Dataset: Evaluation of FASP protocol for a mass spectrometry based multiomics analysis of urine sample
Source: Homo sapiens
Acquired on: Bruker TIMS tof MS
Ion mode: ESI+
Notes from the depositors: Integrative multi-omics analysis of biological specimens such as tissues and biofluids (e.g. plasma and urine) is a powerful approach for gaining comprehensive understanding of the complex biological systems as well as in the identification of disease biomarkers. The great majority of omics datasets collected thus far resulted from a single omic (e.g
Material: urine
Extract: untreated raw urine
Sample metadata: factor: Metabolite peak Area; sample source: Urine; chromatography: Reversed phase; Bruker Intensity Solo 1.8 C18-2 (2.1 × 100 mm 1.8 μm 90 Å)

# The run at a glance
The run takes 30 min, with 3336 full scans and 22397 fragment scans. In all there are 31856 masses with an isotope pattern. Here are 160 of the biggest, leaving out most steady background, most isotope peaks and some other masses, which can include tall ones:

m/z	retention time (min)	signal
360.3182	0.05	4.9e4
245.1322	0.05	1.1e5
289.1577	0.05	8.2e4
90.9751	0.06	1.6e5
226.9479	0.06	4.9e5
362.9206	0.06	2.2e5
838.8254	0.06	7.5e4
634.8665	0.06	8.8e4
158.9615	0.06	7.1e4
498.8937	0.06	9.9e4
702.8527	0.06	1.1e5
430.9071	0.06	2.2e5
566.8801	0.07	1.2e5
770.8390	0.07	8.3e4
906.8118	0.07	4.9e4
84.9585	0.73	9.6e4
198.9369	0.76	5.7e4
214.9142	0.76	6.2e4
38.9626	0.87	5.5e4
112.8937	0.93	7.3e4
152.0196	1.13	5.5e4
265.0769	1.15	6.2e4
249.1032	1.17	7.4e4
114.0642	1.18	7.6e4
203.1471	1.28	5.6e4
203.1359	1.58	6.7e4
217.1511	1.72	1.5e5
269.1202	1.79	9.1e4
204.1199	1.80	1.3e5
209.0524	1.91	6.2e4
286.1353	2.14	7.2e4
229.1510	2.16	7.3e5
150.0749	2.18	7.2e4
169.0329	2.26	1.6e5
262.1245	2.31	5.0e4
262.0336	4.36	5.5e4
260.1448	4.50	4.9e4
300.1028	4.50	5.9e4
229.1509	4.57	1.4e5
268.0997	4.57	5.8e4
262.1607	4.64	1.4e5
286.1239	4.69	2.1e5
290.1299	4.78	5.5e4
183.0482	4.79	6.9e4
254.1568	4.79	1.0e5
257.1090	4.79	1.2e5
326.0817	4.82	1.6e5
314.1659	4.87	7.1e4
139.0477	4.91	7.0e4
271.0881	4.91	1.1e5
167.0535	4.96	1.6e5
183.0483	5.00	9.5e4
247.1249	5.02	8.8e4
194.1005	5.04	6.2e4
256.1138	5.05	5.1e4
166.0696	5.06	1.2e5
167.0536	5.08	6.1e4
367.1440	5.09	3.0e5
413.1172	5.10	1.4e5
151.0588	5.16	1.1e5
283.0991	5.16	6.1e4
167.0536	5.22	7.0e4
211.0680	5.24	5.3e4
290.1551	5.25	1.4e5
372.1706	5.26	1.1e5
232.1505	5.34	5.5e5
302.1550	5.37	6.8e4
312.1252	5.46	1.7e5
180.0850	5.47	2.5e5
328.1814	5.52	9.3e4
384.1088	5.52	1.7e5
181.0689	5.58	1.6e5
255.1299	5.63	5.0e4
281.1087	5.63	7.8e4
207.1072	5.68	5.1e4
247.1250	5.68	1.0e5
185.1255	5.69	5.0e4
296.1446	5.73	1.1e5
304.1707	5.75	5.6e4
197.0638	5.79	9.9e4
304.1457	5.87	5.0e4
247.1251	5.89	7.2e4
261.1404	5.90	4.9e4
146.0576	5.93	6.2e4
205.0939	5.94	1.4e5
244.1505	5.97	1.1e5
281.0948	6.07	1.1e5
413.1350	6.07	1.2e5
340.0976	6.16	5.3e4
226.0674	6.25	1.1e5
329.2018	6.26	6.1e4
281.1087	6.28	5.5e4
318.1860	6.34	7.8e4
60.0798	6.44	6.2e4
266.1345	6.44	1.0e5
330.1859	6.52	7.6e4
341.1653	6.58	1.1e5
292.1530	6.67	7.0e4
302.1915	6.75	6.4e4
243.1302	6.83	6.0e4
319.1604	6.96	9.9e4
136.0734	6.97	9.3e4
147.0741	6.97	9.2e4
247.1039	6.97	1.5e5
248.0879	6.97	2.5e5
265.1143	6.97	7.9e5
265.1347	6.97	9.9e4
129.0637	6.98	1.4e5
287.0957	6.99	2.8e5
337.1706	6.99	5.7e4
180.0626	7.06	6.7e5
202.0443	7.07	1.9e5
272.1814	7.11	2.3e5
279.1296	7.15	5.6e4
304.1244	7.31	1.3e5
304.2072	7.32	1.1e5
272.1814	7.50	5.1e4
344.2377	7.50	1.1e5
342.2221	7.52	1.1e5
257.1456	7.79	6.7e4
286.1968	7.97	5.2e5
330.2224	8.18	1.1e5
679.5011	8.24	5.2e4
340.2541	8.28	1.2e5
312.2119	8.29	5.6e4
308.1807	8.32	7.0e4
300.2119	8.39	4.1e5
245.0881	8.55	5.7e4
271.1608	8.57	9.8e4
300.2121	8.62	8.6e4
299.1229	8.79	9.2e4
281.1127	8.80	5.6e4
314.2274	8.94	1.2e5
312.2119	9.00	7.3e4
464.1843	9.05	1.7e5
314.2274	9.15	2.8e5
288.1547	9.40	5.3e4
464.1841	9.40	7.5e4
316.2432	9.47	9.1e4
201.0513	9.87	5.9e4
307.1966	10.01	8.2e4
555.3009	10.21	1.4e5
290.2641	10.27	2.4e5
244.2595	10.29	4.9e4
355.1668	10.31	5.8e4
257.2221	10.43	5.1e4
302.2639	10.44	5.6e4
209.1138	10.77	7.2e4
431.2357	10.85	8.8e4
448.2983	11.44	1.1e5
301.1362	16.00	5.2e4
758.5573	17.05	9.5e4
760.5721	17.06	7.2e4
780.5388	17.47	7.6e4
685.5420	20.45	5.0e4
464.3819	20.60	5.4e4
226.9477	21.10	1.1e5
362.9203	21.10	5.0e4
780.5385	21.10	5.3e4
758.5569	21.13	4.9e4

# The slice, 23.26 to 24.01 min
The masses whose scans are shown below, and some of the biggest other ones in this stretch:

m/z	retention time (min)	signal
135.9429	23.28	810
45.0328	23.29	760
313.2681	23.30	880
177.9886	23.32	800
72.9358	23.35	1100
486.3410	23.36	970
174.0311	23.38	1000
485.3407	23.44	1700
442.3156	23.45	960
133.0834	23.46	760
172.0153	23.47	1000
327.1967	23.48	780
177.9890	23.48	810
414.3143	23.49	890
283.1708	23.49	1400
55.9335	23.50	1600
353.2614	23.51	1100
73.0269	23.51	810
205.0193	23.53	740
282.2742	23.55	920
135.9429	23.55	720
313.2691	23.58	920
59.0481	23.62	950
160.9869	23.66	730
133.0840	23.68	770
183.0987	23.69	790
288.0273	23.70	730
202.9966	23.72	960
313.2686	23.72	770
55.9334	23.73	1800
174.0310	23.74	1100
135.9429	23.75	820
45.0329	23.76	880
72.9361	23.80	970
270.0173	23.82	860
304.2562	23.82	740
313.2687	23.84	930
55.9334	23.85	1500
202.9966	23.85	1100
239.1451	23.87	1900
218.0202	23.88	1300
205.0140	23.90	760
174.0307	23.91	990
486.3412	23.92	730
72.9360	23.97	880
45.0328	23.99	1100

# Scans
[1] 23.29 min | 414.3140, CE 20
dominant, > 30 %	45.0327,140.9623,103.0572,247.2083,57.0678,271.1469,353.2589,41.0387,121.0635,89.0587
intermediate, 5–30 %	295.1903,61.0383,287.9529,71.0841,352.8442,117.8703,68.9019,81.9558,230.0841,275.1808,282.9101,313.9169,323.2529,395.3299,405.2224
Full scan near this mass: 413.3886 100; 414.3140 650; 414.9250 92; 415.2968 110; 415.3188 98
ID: Ion formula probably C23H44NO5+. Another ion of the same compound would help confirm this. Much of the strong signal is not assigned to this ion.

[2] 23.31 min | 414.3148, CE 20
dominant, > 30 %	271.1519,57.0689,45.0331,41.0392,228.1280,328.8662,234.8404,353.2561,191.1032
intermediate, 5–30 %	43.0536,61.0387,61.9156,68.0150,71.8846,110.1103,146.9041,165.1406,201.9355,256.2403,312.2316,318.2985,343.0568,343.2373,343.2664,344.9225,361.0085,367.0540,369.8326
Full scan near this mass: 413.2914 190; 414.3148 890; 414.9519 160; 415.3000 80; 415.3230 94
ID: Ion formula probably C23H44NO5+. Another ion of the same compound would help confirm this. Estimated probability 0.74.
Peaks: 41.0392: C3H5+; 43.0536: C3H7+; 45.0331: C2H5O+; 57.0689: C4H9+; 271.1519: C14H23O5+ (loss of C9H21N); 312.2316: C21H30NO+; 318.2985: C18H40NO3+ (loss of C5H4O2)

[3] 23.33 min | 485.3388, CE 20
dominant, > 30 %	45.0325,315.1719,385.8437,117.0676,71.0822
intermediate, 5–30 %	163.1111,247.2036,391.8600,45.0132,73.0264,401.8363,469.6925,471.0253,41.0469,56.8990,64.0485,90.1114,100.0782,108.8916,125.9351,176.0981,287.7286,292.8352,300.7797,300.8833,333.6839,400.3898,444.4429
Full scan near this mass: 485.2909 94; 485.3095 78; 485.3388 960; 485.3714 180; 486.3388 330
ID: Small ions: 73.0264 C3H5O2+, 45.0325 C2H5O+. Formula: undetermined. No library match.

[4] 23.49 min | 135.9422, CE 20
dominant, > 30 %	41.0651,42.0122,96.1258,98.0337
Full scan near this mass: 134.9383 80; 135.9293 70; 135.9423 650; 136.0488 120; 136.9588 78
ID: Likely inorganic or metal-containing ion. A better scan would help confirm this. Estimated probability 0.77.

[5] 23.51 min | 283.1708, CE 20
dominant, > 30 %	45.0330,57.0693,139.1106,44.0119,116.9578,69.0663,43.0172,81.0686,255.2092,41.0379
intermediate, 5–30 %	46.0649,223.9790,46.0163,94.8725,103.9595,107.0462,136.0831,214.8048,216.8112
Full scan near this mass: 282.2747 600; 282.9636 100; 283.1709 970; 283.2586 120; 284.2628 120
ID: Likely formula C16H26O2S ([M+H]+, ion C16H27O2S+). A better scan would help confirm this. Estimated probability 0.74.
Peaks: 41.0379: C3H5+; 43.0172: C2H3O+; 45.0330: C2H5O+; 57.0693: C4H9+; 81.0686: C6H9+; 139.1106: C9H15O+ (loss of C7H12OS)
Structure candidates for C16H26O2S [M+H]+, most likely first: 1-methylsulfonyl-4-nonylbenzene, CCCCCCCCCc1ccc(S(C)(=O)=O)cc1 0.33; other 0.67

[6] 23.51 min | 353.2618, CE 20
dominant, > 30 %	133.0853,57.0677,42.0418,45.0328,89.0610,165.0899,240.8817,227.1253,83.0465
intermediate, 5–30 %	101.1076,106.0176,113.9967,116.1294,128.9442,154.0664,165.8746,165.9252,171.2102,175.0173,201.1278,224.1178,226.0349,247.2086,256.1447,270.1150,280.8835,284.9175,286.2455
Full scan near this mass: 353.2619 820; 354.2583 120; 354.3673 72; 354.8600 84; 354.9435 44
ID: Small ions: 171.2102 C12H27+, 101.1076 C5H13N2+, 89.0610 C4H9O2+, 57.0677 C4H9+, 45.0328 C2H5O+. Formula: undetermined. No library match.

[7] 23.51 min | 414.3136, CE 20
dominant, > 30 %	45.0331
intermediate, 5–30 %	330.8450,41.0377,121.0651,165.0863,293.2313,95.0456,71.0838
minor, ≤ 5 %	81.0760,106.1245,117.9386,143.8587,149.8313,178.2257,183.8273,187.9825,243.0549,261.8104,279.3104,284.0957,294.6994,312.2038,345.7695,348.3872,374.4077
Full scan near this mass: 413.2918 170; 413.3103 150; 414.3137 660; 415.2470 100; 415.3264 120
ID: Ion formula probably C23H44NO5+. Another ion of the same compound would help confirm this. Estimated probability 0.72.
Peaks: 41.0377: C3H5+; 45.0331: C2H5O+; 71.0838: C5H11+; 121.0651: C8H9O+; 293.2313: C15H33O5+ (loss of C8H11N)

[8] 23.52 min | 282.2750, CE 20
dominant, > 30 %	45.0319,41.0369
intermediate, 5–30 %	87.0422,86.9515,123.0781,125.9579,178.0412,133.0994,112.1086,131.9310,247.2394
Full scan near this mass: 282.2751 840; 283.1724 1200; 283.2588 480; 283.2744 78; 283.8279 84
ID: Ion formula probably C18H36NO+. A better scan would help confirm this. Estimated probability 0.90.
Peaks: 41.0369: C3H5+; 45.0319: C2H5O+; 123.0781: C8H11O+; 133.0994: C10H13+; 247.2394: C18H31+ (loss of H2O + NH3)

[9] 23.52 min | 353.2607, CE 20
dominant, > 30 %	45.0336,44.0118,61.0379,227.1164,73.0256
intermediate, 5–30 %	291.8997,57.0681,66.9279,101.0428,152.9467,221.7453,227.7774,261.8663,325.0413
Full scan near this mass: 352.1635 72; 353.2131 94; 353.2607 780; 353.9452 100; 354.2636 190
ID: Small ions: 57.0681 C4H9+, 45.0336 C2H5O+. Ranked ion formulas (unconfirmed): C23H33N2O+ 0.11; C20H37N2OS+ 0.09. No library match.

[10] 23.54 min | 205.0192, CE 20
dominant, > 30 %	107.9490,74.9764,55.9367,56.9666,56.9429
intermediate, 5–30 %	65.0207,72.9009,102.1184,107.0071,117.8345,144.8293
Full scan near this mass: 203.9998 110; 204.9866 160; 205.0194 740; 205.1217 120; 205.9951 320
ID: Likely inorganic or metal-containing ion. Estimated probability 0.65.

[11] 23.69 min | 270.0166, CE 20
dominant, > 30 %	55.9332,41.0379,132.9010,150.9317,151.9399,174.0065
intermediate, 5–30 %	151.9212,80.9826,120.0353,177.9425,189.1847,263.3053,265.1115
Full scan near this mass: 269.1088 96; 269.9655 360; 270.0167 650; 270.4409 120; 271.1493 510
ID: Likely inorganic or metal-containing ion. Estimated probability 0.65.

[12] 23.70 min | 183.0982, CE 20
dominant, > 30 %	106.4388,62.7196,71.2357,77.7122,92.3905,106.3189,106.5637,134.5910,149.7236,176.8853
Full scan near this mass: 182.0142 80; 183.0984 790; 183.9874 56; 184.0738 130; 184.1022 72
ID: Ion formula probably C10H15O3+. A better scan would help confirm this. Much of the strong signal is not assigned to this ion.

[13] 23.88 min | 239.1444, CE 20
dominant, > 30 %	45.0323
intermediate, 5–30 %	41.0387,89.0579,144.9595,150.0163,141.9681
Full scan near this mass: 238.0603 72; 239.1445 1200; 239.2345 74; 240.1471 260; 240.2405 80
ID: Likely formula C10H22O6 ([M+H]+, ion C10H23O6+). A better scan would help confirm this. Estimated probability 0.92.
Peaks: 41.0387: C3H5+; 45.0323: C2H5O+ (loss of C8H18O5); 89.0579: C4H9O2+ (loss of C6H14O4)
Structure candidates for C10H22O6 [M+H]+, most likely first: pentaethylene glycol, OCCOCCOCCOCCOCCO 0.27; other 0.73

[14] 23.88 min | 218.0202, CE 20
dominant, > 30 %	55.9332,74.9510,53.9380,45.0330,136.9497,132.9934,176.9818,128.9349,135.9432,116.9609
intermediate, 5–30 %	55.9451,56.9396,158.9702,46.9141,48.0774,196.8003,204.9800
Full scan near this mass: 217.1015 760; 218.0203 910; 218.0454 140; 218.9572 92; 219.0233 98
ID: Likely inorganic or metal-containing ion. Estimated probability 0.65.

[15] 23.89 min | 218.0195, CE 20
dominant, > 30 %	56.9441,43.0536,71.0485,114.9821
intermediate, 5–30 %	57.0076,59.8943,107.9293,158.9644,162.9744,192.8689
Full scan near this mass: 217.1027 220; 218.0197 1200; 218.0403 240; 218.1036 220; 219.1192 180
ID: Likely inorganic or metal-containing ion. Estimated probability 0.65.

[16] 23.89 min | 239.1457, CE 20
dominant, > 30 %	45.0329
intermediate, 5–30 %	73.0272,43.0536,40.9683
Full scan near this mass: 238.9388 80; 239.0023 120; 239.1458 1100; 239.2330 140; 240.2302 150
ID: Likely formula C10H22O6 ([M+H]+, ion C10H23O6+). A better scan would help confirm this. Estimated probability 0.92.
Peaks: 43.0536: C3H7+ (loss of C7H16O6); 45.0329: C2H5O+ (loss of C8H18O5); 73.0272: C3H5O2+
Structure candidates for C10H22O6 [M+H]+, most likely first: pentaethylene glycol, OCCOCCOCCOCCOCCO 0.27; other 0.73

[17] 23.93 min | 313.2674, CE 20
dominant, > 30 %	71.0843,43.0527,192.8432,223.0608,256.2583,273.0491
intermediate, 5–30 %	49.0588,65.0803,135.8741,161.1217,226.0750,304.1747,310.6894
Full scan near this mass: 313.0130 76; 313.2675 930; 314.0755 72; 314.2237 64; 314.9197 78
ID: Small ions: 71.0843 C5H11+, 43.0527 C3H7+. Formula: undetermined. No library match.

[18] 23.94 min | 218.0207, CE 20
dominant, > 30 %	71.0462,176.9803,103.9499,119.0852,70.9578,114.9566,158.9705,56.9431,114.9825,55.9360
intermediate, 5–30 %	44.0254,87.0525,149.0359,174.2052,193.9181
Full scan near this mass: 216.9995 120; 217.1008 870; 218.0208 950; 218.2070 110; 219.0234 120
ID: Likely inorganic or metal-containing ion. Estimated probability 0.65.

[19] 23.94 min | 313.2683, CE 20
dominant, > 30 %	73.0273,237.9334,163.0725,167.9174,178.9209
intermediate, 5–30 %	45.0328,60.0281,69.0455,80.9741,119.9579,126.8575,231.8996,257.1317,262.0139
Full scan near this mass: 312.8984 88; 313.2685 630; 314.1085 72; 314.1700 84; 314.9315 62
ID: Small ions: 73.0273 C3H5O2+, 69.0455 C3H5N2+, 45.0328 C2H5O+. Formula: undetermined. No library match.

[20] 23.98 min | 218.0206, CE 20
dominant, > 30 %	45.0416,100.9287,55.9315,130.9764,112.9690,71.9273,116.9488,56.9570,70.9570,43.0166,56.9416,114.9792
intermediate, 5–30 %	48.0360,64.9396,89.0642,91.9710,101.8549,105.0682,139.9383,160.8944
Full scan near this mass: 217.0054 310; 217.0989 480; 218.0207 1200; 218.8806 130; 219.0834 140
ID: Likely inorganic or metal-containing ion. Estimated probability 0.65.

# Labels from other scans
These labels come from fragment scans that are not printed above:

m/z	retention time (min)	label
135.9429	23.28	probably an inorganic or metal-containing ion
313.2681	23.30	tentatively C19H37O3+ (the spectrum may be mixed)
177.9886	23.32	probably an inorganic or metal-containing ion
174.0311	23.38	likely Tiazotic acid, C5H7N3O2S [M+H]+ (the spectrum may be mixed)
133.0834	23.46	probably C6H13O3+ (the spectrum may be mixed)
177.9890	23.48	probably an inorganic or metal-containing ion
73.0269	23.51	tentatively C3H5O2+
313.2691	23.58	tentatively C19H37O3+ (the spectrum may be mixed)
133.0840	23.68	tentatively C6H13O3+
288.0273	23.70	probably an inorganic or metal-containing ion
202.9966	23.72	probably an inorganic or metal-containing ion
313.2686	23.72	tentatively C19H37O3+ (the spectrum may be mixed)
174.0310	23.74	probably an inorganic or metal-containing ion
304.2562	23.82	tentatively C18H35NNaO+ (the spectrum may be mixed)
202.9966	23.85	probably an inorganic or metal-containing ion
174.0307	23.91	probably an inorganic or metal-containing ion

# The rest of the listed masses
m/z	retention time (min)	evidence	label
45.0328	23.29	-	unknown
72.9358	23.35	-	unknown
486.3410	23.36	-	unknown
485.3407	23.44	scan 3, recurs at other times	unknown (perhaps background, or a peak's tail)
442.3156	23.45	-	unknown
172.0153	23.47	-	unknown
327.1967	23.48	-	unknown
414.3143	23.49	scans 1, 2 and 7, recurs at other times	tentatively C23H44NO5+ (the spectrum may be mixed) (perhaps background, or a peak's tail)
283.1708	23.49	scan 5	probably C16H26O2S [M+H]+
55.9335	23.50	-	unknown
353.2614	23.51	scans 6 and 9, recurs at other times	unknown (perhaps background, or a peak's tail)
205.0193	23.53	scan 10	probably an inorganic or metal-containing ion
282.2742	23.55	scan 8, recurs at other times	tentatively C18H36NO+ (perhaps background, or a peak's tail)
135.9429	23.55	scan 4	probably an inorganic or metal-containing ion
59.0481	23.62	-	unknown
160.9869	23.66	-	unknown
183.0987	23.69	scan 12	tentatively C10H15O3+ (the spectrum may be mixed)
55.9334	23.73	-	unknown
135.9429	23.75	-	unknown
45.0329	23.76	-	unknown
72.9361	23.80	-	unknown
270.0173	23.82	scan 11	probably an inorganic or metal-containing ion
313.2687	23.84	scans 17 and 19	unknown
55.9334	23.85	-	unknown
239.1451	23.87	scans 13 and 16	probably C10H22O6 [M+H]+
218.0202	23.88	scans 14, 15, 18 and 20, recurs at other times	probably an inorganic or metal-containing ion (perhaps background, or a peak's tail)
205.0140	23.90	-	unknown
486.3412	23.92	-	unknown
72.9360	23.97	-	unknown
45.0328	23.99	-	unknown